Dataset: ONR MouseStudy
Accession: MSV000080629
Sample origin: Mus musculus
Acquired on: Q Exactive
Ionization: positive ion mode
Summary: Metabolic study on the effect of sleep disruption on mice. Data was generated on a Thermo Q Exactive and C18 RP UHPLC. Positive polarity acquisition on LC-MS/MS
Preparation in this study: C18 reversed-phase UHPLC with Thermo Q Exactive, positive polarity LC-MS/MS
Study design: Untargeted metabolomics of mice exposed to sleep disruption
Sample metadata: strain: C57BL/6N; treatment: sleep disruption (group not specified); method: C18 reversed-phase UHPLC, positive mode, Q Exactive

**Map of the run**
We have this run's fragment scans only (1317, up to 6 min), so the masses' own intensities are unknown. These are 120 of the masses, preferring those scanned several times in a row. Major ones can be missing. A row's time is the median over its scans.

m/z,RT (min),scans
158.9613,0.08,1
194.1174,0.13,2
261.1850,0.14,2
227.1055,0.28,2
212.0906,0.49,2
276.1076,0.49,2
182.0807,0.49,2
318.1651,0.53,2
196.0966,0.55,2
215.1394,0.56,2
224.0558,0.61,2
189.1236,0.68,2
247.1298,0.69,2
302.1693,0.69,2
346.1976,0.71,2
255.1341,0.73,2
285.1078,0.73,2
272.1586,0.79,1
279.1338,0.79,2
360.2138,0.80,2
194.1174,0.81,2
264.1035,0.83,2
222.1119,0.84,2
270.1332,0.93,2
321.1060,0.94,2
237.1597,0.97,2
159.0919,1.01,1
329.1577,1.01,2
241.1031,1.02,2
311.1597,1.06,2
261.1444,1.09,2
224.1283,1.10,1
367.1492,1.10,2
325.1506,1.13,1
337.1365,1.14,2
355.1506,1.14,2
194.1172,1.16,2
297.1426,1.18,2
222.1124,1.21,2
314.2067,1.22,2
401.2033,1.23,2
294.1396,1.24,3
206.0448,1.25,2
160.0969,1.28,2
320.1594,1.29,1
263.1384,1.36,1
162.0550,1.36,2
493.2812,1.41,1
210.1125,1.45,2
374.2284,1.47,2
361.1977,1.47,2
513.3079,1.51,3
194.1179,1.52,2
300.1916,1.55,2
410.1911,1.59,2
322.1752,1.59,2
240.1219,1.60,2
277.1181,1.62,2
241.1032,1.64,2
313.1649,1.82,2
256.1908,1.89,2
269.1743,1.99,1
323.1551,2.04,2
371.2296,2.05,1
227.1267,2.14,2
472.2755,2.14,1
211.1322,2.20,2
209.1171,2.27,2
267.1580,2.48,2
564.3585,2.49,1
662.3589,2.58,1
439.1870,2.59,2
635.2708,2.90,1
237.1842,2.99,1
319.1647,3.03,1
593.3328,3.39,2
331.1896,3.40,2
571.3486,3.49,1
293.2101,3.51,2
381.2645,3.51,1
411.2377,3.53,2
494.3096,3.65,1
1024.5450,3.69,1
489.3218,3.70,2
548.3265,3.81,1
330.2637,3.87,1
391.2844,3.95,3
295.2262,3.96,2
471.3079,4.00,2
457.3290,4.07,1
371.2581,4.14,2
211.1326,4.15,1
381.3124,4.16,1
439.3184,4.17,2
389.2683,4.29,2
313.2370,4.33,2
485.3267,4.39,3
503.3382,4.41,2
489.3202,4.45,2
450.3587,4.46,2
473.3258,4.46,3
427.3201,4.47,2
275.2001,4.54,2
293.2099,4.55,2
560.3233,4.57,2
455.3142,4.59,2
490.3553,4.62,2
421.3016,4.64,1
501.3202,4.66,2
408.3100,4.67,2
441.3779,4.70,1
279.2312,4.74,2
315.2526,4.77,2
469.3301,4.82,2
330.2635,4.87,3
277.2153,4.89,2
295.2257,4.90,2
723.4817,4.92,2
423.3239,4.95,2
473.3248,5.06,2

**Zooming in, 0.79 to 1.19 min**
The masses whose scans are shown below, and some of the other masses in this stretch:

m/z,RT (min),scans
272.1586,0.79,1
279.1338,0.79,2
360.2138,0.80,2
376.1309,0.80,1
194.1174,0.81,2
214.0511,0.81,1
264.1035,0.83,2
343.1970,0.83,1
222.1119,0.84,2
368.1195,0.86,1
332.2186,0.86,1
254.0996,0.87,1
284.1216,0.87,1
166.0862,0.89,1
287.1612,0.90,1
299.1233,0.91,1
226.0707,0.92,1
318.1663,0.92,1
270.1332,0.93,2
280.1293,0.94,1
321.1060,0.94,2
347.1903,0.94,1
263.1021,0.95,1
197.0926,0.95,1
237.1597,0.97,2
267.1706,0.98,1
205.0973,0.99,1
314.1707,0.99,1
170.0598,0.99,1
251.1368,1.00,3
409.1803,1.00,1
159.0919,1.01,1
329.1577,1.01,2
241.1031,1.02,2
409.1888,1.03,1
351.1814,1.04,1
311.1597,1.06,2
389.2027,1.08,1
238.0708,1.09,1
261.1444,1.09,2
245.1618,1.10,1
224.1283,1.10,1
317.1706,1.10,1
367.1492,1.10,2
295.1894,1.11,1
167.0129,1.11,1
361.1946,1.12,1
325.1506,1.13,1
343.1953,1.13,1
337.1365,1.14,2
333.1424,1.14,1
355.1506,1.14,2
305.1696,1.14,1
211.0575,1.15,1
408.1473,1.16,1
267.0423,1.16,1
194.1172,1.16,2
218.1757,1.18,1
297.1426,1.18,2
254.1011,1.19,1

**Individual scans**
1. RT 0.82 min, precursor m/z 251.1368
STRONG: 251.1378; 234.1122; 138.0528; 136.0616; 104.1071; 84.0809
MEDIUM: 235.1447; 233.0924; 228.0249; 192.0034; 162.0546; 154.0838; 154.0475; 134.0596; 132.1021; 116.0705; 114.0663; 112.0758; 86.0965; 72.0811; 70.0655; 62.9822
Likely formula C11H20N2O3 ([M+Na]+, ion C11H20N2NaO3+). Estimated probability 0.81. Class: Carboxylic acids and derivatives. This scan alone may not settle the call.
Peak formulas, by exact mass: m/z 70.0655 C4H8N+ (C7H12NNaO3 lost); m/z 72.0811 C4H10N+ (C7H10NNaO3 lost); m/z 84.0809 C5H10N+ (C6H10NNaO3 lost); m/z 86.0965 C5H12N+ (C6H8NNaO3 lost); m/z 104.1071 C5H14NO+ (C6H6NNaO2 lost); m/z 112.0758 C6H10NO+ (C5H10NNaO2 lost); m/z 116.0705 C5H10NO2+ (C6H10NNaO lost); m/z 132.1021 C6H14NO2+ (C5H6NNaO lost); m/z 134.0596 C8H8NO+; m/z 138.0528 C5H9NNaO2+ (C6H11NO lost); m/z 154.0475 C5H9NNaO3+ (C6H11N lost); m/z 154.0838 C6H13NNaO2+ (C5H7NO lost); m/z 251.1378 C11H20N2NaO3+ (precursor)

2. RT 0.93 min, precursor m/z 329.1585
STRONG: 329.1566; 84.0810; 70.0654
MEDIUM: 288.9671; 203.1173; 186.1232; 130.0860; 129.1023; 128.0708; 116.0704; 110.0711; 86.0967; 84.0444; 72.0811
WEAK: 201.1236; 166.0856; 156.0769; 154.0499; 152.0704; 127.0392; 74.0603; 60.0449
Low-mass fragments fit 154.0499 C7H8NO3+, 129.1023 C6H13N2O+, 128.0708 C6H10NO2+, 127.0392 C6H7O3+, 116.0704 C5H10NO2+, 110.0711 C5H8N3+, 86.0967 C5H12N+, 84.0810 C5H10N+, 84.0444 C4H6NO+, 74.0603 C3H8NO+, 72.0811 C4H10N+, 70.0654 C4H8N+, 60.0449 C2H6NO+. Possible markers: 110.0711 (histidine immonium), 86.0967 (leucine or isoleucine immonium), 84.0810 (lysine or pipecolate immonium).

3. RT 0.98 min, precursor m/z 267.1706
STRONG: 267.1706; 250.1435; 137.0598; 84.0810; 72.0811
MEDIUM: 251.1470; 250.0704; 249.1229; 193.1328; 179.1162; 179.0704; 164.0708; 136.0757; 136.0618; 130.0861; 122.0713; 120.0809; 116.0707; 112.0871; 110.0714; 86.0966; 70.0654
[M+H]+ of C14H22N2O3; best candidate, uncertain: COc1cc(CCC(=O)NCCCCN)ccc1O. Estimated probability 0.59. Class: Phenols.
Peak formulas, by exact mass: m/z 70.0654 C4H8N+ (C10H15NO3 lost); m/z 72.0811 C4H10N+ (C10H13NO3 lost); m/z 84.0810 C5H10N+ (C9H13NO3 lost); m/z 86.0966 C5H12N+ (C9H11NO3 lost); m/z 116.0707 C5H10NO2+ (C9H13NO lost); m/z 120.0809 C8H10N+ (C6H13NO3 lost); m/z 130.0861 C6H12NO2+ (C8H11NO lost); m/z 136.0757 C8H10NO+ (C6H13NO2 lost); m/z 137.0598 C8H9O2+ (C6H14N2O lost); m/z 164.0708 C9H10NO2+ (C5H13NO lost); m/z 179.0704 C10H11O3+ (C4H12N2 lost); m/z 193.1328 C11H17N2O+ (C3H6O2 lost); m/z 250.1435 C14H20NO3+ (NH3 lost); m/z 267.1706 C14H23N2O3+ (precursor)
Possible structures for C14H22N2O3 [M+H]+ (probability): 59% COc1cc(CCC(=O)NCCCCN)ccc1O; 4% COc1ccc(CCC(=O)NCCCCN)cc1O (in silico); 37% something else

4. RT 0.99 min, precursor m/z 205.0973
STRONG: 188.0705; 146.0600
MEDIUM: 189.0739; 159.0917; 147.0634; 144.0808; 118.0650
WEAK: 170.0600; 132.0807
[M+H]+ of Tryptophan (C11H12N2O2); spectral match. NC(Cc1c[nH]c2ccccc12)C(=O)O Ambiguous: O=C(O)CNCc1c[nH]c2ccccc12 fits too. Belongs to Indoles and derivatives.
Peak formulas, by exact mass: m/z 118.0650 C8H8N+ (C3H5NO2 lost); m/z 132.0807 C9H10N+ (C2H3NO2 lost); m/z 144.0808 C10H10N+ (CH3NO2 lost); m/z 146.0600 C9H8NO+ (C2H5NO lost); m/z 159.0917 C10H11N2+ (CH2O2 lost); m/z 170.0600 C11H8NO+ (H2O + NH3 lost); m/z 188.0705 C11H10NO2+ (NH3 lost)

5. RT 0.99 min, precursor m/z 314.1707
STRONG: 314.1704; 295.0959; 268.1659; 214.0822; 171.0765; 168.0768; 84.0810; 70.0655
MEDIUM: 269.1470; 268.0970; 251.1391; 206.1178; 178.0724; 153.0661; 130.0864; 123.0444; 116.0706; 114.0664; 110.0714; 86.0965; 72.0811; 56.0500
Tentative composition C14H24N3O5+. Another ion of the same compound would help confirm this. Estimated probability 0.88.
Peak formulas, by exact mass: m/z 56.0500 C3H6N+; m/z 70.0655 C4H8N+; m/z 72.0811 C4H10N+; m/z 84.0810 C5H10N+; m/z 86.0965 C5H12N+; m/z 110.0714 C5H8N3+; m/z 114.0664 C4H8N3O+; m/z 116.0706 C5H10NO2+ (C9H14N2O3 lost); m/z 123.0444 C7H7O2+ (C7H17N3O3 lost); m/z 130.0864 C6H12NO2+ (C8H12N2O3 lost); m/z 153.0661 C7H9N2O2+ (C7H15NO3 lost); m/z 168.0768 C7H10N3O2+ (C7H14O3 lost); m/z 171.0765 C7H11N2O3+ (C7H13NO2 lost); m/z 206.1178 C12H16NO2+ (C2H8N2O3 lost); m/z 214.0822 C8H12N3O4+ (C6H12O lost); m/z 251.1391 C13H19N2O3+ (CH5NO2 lost); m/z 268.1659 C13H22N3O3+ (CH2O2 lost); m/z 314.1704 C14H24N3O5+ (precursor)

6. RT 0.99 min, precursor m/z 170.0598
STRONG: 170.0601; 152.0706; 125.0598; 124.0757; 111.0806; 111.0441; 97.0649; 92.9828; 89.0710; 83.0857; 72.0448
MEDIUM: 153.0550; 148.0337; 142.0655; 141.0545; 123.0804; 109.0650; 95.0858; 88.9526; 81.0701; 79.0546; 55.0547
Tentative composition C11H8NO+. Another ion of the same compound would help confirm this. Much of the strong signal is not assigned to this ion.

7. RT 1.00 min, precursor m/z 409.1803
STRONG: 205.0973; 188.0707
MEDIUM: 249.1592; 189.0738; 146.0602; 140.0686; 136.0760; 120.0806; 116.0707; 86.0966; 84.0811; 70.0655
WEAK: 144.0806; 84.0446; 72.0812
Low-mass fragments fit 136.0760 C8H10NO+, 120.0806 C8H10N+, 116.0707 C5H10NO2+, 86.0966 C5H12N+, 84.0811 C5H10N+, 70.0655 C4H8N+. Possible markers: 136.0760 (tyrosine immonium), 86.0966 (leucine or isoleucine immonium).

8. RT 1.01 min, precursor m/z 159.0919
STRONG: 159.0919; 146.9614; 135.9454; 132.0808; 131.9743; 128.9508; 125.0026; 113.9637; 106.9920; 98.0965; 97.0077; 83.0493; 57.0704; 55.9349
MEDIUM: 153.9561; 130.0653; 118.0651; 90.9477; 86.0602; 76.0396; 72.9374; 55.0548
Tentative composition C10H11N2+. This scan alone may not settle the call. Much of the strong signal is not assigned to this ion.

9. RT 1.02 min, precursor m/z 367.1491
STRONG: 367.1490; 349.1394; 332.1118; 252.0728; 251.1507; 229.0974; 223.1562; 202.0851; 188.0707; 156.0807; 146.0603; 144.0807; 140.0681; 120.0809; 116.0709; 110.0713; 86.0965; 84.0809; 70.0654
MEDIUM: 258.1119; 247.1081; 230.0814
Likely formula C17H22N2O7 ([M+H]+, ion C17H23N2O7+). This scan alone may not settle the call. Estimated probability 0.88.
Peak formulas, by exact mass: m/z 70.0654 C4H8N+; m/z 84.0809 C5H10N+; m/z 86.0965 C5H12N+; m/z 116.0709 C5H10NO2+; m/z 120.0809 C8H10N+; m/z 144.0807 C10H10N+; m/z 146.0603 C9H8NO+; m/z 156.0807 C11H10N+; m/z 188.0707 C11H10NO2+ (C6H13NO5 lost); m/z 202.0851 C12H12NO2+ (C5H11NO5 lost); m/z 223.1562 C13H21NO2+•; m/z 229.0974 C13H13N2O2+ (C4H10O5 lost); m/z 230.0814 C13H12NO3+ (C4H11NO4 lost); m/z 247.1081 C13H15N2O3+ (C4H8O4 lost); m/z 251.1507 C14H21NO3+•; m/z 252.0728 C11H12N2O5+•; m/z 258.1119 C15H16NO3+ (C2H7NO4 lost); m/z 332.1118 C17H18NO6+ (H2O + NH3 lost); m/z 349.1394 C17H21N2O6+ (H2O lost); m/z 367.1490 C17H23N2O7+ (precursor)
Possible structures for C17H22N2O7 [M+H]+ (probability): 17% Tryptophan 2-C-mannoside, NC(Cc1c(C2OC(CO)C(O)C(O)C2O)[nH]c2ccccc12)C(=O)O; 6% O=C(O)C1Cc2c([nH]c3ccccc23)C(C(O)C(O)C(O)C(O)CO)N1; 3% 1-beta-D-Glucopyranosyl-L-tryptophan, NC(Cc1cn(C2OC(CO)C(O)C(O)C2O)c2ccccc12)C(=O)O; 74% something else

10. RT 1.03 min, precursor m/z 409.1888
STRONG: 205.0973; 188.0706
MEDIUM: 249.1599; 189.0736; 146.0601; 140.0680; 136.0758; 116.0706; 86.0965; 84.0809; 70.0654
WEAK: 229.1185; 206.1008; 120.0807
Elutes with scan 4, and the two masses fit one molecule, C11H12N2O2, as [M+H]+ there and [2M+H]+ here. The ion is then C22H25N4O4+.
Peak formulas, by exact mass: m/z 70.0654 C4H8N+; m/z 84.0809 C5H10N+; m/z 86.0965 C5H12N+; m/z 116.0706 C5H10NO2+; m/z 136.0758 C8H10NO+; m/z 146.0601 C9H8NO+; m/z 188.0706 C11H10NO2+; m/z 205.0973 C11H13N2O2+; m/z 249.1599 C14H21N2O2+ (C8H4N2O2 lost)

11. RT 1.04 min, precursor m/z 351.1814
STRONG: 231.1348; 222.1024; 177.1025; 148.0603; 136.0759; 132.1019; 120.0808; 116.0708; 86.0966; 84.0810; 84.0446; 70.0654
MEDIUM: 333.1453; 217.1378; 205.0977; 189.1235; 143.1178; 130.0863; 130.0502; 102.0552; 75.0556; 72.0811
Low-mass fragments fit 136.0759 C8H10NO+, 130.0863 C6H12NO2+, 130.0502 C5H8NO3+, 120.0808 C8H10N+, 116.0708 C5H10NO2+, 102.0552 C4H8NO2+, 86.0966 C5H12N+, 84.0810 C5H10N+, 84.0446 C4H6NO+, 75.0556 C2H7N2O+, 72.0811 C4H10N+, 70.0654 C4H8N+. Possible markers: 136.0759 (tyrosine immonium), 120.0808 (phenylalanine immonium), 86.0966 (leucine or isoleucine immonium).

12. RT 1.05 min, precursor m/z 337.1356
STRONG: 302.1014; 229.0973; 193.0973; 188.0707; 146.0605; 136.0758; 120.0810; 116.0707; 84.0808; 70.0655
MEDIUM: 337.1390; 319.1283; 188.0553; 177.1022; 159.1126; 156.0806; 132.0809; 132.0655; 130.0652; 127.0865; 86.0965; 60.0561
Low-mass fragments fit 156.0806 C11H10N+, 136.0758 C8H10NO+, 132.0809 C9H10N+, 132.0655 C5H10NO3+, 130.0652 C9H8N+, 120.0810 C8H10N+, 116.0707 C5H10NO2+, 86.0965 C5H12N+, 84.0808 C5H10N+, 70.0655 C4H8N+. Possible markers: 136.0758 (tyrosine immonium), 120.0810 (phenylalanine immonium), 86.0965 (leucine or isoleucine immonium).

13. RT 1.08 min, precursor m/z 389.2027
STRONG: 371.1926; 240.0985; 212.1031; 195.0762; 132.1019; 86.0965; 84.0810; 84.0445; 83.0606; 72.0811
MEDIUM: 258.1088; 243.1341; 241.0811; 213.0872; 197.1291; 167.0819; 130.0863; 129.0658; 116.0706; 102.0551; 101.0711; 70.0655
Likely formula C16H28N4O7 ([M+H]+, ion C16H29N4O7+). Estimated probability 0.98. Class: Carboxylic acids and derivatives.
Peak formulas, by exact mass: m/z 70.0655 C4H8N+; m/z 72.0811 C4H10N+; m/z 83.0606 C4H7N2+; m/z 84.0445 C4H6NO+; m/z 84.0810 C5H10N+; m/z 86.0965 C5H12N+; m/z 101.0711 C4H9N2O+; m/z 102.0551 C4H8NO2+; m/z 116.0706 C5H10NO2+; m/z 129.0658 C5H9N2O2+; m/z 130.0863 C6H12NO2+; m/z 132.1019 C6H14NO2+; m/z 167.0819 C8H11N2O2+; m/z 195.0762 C9H11N2O3+ (C7H18N2O4 lost); m/z 197.1291 C10H17N2O2+ (C6H12N2O5 lost); m/z 212.1031 C9H14N3O3+ (C7H15NO4 lost); m/z 213.0872 C9H13N2O4+ (C7H16N2O3 lost); m/z 240.0985 C10H14N3O4+ (C6H15NO3 lost); m/z 241.0811 C10H13N2O5+ (C6H16N2O2 lost); m/z 243.1341 C11H19N2O4+ (C5H10N2O3 lost); m/z 258.1088 C10H16N3O5+ (C6H13NO2 lost); m/z 371.1926 C16H27N4O6+ (H2O lost)
Possible structures for C16H28N4O7 [M+H]+ (probability): 34% Gln-Glu-Leu, CC(C)CC(NC(=O)C(CCC(=O)O)NC(=O)C(N)CCC(N)=O)C(=O)O; 9% Gln-Glu-Ile, CCC(C)C(NC(=O)C(CCC(=O)O)NC(=O)C(N)CCC(N)=O)C(=O)O; 8% Glu-Gln-Leu, CC(C)CC(NC(=O)C(CCC(N)=O)NC(=O)C(N)CCC(=O)O)C(=O)O; 49% something else

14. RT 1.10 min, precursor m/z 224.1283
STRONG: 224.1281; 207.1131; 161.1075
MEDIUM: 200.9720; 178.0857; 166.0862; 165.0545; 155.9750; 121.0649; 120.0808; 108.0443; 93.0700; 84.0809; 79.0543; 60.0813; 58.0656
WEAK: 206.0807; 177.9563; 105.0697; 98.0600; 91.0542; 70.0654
Composition C12H18NO3+; not identified further. This scan alone may not settle the call. Much of the strong signal is not assigned to this ion.

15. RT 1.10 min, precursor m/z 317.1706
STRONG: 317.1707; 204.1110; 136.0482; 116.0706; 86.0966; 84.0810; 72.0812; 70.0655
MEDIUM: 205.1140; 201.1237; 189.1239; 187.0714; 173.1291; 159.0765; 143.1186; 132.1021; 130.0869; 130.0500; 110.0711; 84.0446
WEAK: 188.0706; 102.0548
Tentative composition C14H25N2O6+. Estimated probability 0.50.
Peak formulas, by exact mass: m/z 70.0655 C4H8N+; m/z 72.0812 C4H10N+; m/z 84.0446 C4H6NO+; m/z 84.0810 C5H10N+; m/z 86.0966 C5H12N+; m/z 102.0548 C4H8NO2+; m/z 116.0706 C5H10NO2+; m/z 130.0500 C5H8NO3+ (C9H17NO3 lost); m/z 130.0869 C6H12NO2+ (C8H13NO4 lost); m/z 132.1021 C6H14NO2+ (C8H11NO4 lost); m/z 143.1186 C7H15N2O+ (C7H10O5 lost); m/z 159.0765 C6H11N2O3+ (C8H14O3 lost); m/z 173.1291 C8H17N2O2+ (C6H8O4 lost); m/z 187.0714 C7H11N2O4+ (C7H14O2 lost); m/z 188.0706 C11H10NO2+; m/z 189.1239 C8H17N2O3+ (C6H8O3 lost); m/z 201.1237 C9H17N2O3+ (C5H8O3 lost); m/z 317.1707 C14H25N2O6+ (precursor)

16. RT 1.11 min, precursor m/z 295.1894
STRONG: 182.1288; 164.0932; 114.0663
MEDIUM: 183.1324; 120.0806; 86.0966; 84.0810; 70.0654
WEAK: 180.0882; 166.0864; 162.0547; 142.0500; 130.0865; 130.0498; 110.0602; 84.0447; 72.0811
Low-mass fragments fit 120.0806 C8H10N+, 86.0966 C5H12N+, 84.0810 C5H10N+, 70.0654 C4H8N+.

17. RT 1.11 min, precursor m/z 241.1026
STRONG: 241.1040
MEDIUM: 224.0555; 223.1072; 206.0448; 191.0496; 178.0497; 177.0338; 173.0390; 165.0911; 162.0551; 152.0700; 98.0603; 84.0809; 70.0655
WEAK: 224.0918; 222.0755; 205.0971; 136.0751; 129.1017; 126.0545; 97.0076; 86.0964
Neutral losses: C5H8 to 173.0390. Low-mass fragments fit 98.0603 C5H8NO+, 84.0809 C5H10N+, 70.0655 C4H8N+. Possible markers: 84.0809 (lysine or pipecolate immonium), 70.0655 (proline immonium).

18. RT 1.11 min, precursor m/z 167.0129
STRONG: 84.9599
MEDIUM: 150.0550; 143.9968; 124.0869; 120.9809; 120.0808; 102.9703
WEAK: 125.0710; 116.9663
Likely calcium adduct ion: CaC5H7N2O2+. Estimated probability 0.86.

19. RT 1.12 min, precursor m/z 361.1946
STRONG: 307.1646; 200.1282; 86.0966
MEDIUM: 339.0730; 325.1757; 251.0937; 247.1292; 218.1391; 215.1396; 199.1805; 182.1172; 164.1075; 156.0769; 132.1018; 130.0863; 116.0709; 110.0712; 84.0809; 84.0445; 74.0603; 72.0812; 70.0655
Likely formula C16H28N2O7 ([M+H]+, ion C16H29N2O7+). Estimated probability 0.86. Class: Carboxylic acids and derivatives.
Peak formulas, by exact mass: m/z 70.0655 C4H8N+; m/z 72.0812 C4H10N+; m/z 74.0603 C3H8NO+; m/z 84.0445 C4H6NO+; m/z 84.0809 C5H10N+; m/z 86.0966 C5H12N+; m/z 116.0709 C5H10NO2+; m/z 130.0863 C6H12NO2+; m/z 132.1018 C6H14NO2+; m/z 164.1075 C10H14NO+ (C6H15NO6 lost); m/z 182.1172 C10H16NO2+ (C6H13NO5 lost); m/z 199.1805 C11H23N2O+ (C5H6O6 lost); m/z 200.1282 C10H18NO3+ (C6H11NO4 lost); m/z 215.1396 C10H19N2O3+ (C6H10O4 lost); m/z 218.1391 C10H20NO4+ (C6H9NO3 lost); m/z 247.1292 C10H19N2O5+ (C6H10O2 lost); m/z 307.1646 C16H23N2O4+ (3 H2O lost); m/z 325.1757 C16H25N2O5+ (2 H2O lost)

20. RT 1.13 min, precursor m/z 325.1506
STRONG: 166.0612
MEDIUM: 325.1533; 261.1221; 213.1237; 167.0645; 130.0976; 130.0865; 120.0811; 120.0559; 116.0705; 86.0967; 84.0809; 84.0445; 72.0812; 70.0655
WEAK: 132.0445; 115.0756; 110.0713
Tentative composition C14H21N4O5+. Estimated probability 0.66.
Peak formulas, by exact mass: m/z 70.0655 C4H8N+; m/z 72.0812 C4H10N+; m/z 84.0445 C4H6NO+; m/z 84.0809 C5H10N+; m/z 86.0967 C5H12N+; m/z 116.0705 C5H10NO2+; m/z 120.0559 C6H6N3+; m/z 120.0811 C8H10N+; m/z 130.0865 C6H12NO2+ (C8H9N3O3 lost); m/z 130.0976 C5H12N3O+ (C9H9NO4 lost); m/z 166.0612 C7H8N3O2+ (C7H13NO3 lost); m/z 213.1237 C10H17N2O3+ (C4H4N2O2 lost); m/z 325.1533 C14H21N4O5+ (precursor)

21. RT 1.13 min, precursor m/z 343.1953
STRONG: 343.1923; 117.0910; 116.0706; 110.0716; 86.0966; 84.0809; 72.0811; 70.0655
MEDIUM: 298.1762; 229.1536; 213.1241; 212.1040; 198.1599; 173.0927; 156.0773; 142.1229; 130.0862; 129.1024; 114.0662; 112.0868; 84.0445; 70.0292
Likely formula C15H26N4O5 ([M+H]+, ion C15H27N4O5+). Estimated probability 0.86. Class: Carboxylic acids and derivatives. This scan alone may not settle the call.
Peak formulas, by exact mass: m/z 70.0292 C3H4NO+; m/z 70.0655 C4H8N+; m/z 72.0811 C4H10N+; m/z 84.0445 C4H6NO+; m/z 84.0809 C5H10N+; m/z 86.0966 C5H12N+; m/z 110.0716 C5H8N3+; m/z 112.0868 C5H10N3+; m/z 114.0662 C4H8N3O+; m/z 116.0706 C5H10NO2+; m/z 117.0910 C6H13O2+; m/z 129.1024 C6H13N2O+; m/z 130.0862 C6H12NO2+; m/z 142.1229 C8H16NO+; m/z 156.0773 C6H10N3O2+ (C9H17NO3 lost); m/z 173.0927 C7H13N2O3+ (C8H14N2O2 lost); m/z 198.1599 C10H20N3O+ (C5H7NO4 lost); m/z 213.1241 C10H17N2O3+ (C5H10N2O2 lost); m/z 229.1536 C11H21N2O3+ (C4H6N2O2 lost); m/z 298.1762 C14H24N3O4+ (CH3NO lost)
Possible structures for C15H26N4O5 [M+H]+ (probability): 10% Asn-Ile-Pro, CCC(C)C(NC(=O)C(N)CC(N)=O)C(=O)N1CCCC1C(=O)O; 5% Asn-Leu-Pro, CC(C)CC(NC(=O)C(N)CC(N)=O)C(=O)N1CCCC1C(=O)O; 85% something else

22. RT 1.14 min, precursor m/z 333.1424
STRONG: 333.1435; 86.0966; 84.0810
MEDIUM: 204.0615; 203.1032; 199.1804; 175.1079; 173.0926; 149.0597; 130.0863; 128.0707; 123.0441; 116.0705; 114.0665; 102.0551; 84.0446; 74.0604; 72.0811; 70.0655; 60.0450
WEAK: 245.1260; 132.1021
Tentative composition C15H22N2NaO5+. Another ion of the same compound would help confirm this. Estimated probability 0.86.
Peak formulas, by exact mass: m/z 60.0450 C2H6NO+; m/z 70.0655 C4H8N+; m/z 72.0811 C4H10N+; m/z 74.0604 C3H8NO+; m/z 84.0446 C4H6NO+; m/z 84.0810 C5H10N+; m/z 86.0966 C5H12N+; m/z 102.0551 C4H8NO2+; m/z 116.0705 C5H10NO2+; m/z 123.0441 C7H7O2+; m/z 128.0707 C6H10NO2+; m/z 130.0863 C6H12NO2+; m/z 132.1021 C6H14NO2+; m/z 149.0597 C9H9O2+ (C6H13N2NaO3 lost); m/z 173.0926 C7H13N2O3+ (C8H9NaO2 lost); m/z 175.1079 C7H15N2O3+ (C8H7NaO2 lost); m/z 245.1260 C12H18N2NaO2+ (C3H4O3 lost); m/z 333.1435 C15H22N2NaO5+ (precursor)

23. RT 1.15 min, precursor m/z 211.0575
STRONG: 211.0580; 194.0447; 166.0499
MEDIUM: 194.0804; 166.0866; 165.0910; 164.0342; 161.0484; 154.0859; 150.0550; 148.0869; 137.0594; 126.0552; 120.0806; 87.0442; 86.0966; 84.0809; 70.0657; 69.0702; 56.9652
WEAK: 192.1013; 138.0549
Low-mass fragments fit 87.0442 C4H7O2+, 69.0702 C5H9+.

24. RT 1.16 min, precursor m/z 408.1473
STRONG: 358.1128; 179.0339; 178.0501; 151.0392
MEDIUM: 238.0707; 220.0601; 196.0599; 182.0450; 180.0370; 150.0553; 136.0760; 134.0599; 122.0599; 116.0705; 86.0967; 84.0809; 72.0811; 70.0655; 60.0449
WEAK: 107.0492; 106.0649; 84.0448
Likely formula C16H25NO11 ([M+H]+, ion C16H26NO11+). Estimated probability 0.88.
Peak formulas, by exact mass: m/z 60.0449 C2H6NO+; m/z 70.0655 C4H8N+; m/z 72.0811 C4H10N+; m/z 84.0448 C4H6NO+; m/z 84.0809 C5H10N+; m/z 86.0967 C5H12N+; m/z 106.0649 C7H8N+; m/z 107.0492 C7H7O+; m/z 116.0705 C5H10NO2+; m/z 122.0599 C7H8NO+; m/z 134.0599 C8H8NO+; m/z 136.0760 C8H10NO+; m/z 150.0553 C8H8NO2+; m/z 151.0392 C8H7O3+; m/z 178.0501 C9H8NO3+; m/z 179.0339 C9H7O4+; m/z 182.0450 C8H8NO4+; m/z 196.0599 C9H10NO4+; m/z 220.0601 C11H10NO4+; m/z 358.1128 C15H20NO9+
Possible structures for C16H25NO11 [M+H]+ (probability): 8% COC1(C(=O)O)CC(O)C(NC(C)=O)C(C(OC(C)=O)C(O)COC(C)=O)O1 (in silico); 4% COC1(C(=O)O)CC(OC(C)=O)C(NC(C)=O)C(C(O)C(O)COC(C)=O)O1; 88% something else

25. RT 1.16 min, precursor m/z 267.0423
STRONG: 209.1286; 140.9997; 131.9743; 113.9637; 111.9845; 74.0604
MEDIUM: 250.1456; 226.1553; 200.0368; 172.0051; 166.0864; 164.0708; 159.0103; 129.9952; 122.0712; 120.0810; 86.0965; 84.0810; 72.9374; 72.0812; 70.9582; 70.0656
Likely iron adduct ion: FeC10H15N2O3+. Estimated probability 0.78.

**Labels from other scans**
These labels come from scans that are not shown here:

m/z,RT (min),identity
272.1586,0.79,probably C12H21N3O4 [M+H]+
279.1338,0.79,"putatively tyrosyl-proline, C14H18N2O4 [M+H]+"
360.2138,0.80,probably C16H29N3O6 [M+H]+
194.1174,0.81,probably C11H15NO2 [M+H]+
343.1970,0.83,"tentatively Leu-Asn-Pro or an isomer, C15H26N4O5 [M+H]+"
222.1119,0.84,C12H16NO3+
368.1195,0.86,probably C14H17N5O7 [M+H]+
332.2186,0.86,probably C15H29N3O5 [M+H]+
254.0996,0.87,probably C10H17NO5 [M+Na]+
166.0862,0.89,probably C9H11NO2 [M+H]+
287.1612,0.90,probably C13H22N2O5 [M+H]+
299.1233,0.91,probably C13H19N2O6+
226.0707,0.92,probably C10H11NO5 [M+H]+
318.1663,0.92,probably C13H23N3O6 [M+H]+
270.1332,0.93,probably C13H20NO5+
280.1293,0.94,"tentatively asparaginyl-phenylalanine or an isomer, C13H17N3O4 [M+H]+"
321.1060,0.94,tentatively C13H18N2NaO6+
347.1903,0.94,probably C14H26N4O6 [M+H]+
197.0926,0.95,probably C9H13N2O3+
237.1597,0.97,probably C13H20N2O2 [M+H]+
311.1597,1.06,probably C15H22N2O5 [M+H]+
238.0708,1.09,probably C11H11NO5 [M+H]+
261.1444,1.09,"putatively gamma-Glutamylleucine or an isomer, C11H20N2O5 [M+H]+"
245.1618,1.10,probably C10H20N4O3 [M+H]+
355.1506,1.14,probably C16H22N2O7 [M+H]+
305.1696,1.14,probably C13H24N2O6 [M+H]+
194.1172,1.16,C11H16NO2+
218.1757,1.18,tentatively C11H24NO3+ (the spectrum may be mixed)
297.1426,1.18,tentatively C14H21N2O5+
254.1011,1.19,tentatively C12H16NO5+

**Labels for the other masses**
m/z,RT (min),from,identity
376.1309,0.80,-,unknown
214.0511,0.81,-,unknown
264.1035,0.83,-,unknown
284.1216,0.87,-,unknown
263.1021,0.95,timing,probably [M+H-NH3]+ of the molecule that gives 280.1293 (tentatively asparaginyl-phenylalanine or an isomer)
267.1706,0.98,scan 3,"tentatively COc1cc(CCC(=O)NCCCCN)ccc1O, C14H22N2O3 [M+H]+"
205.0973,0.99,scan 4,"putatively Tryptophan or an isomer, C11H12N2O2 [M+H]+"
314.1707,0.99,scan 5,tentatively C14H24N3O5+
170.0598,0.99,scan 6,tentatively C11H8NO+ (the spectrum may be mixed)
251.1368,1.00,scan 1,probably C11H20N2O3 [M+Na]+
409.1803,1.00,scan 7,unknown
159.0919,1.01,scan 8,tentatively C10H11N2+ (the spectrum may be mixed)
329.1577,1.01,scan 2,unknown
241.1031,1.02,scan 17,unknown
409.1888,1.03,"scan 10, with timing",probably [2M+H]+ of the molecule that gives 205.0973 (putatively Tryptophan or an isomer)
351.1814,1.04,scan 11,unknown
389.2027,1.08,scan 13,probably C16H28N4O7 [M+H]+
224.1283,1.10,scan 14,probably C12H18NO3+ (the spectrum may be mixed)
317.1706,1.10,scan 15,tentatively C14H25N2O6+
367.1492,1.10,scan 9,probably C17H22N2O7 [M+H]+
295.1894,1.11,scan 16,unknown
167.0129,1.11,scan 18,probably a calcium adduct ion
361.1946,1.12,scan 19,probably C16H28N2O7 [M+H]+
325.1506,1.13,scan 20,tentatively C14H21N4O5+
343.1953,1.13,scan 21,probably C15H26N4O5 [M+H]+
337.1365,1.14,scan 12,unknown
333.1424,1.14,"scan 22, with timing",probably [M+Na]+ of the molecule that gives 311.1597 (C15H22N2O5)
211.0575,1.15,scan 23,unknown
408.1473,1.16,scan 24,probably C16H25NO11 [M+H]+
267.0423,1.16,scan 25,probably an iron adduct ion

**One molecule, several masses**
- At 0.94 min, 2 masses probably come from one molecule, tentatively asparaginyl-phenylalanine or an isomer (C13H17N3O4): 280.1293 [M+H]+ and 263.1021 [M+H-NH3]+.
- At 0.99 min, 2 masses probably come from one molecule, putatively Tryptophan or an isomer (C11H12N2O2): 205.0973 [M+H]+ and 409.1888 [2M+H]+.
- At 1.06 min, 2 masses probably come from one molecule, C15H22N2O5: 311.1597 [M+H]+ and 333.1424 [M+Na]+.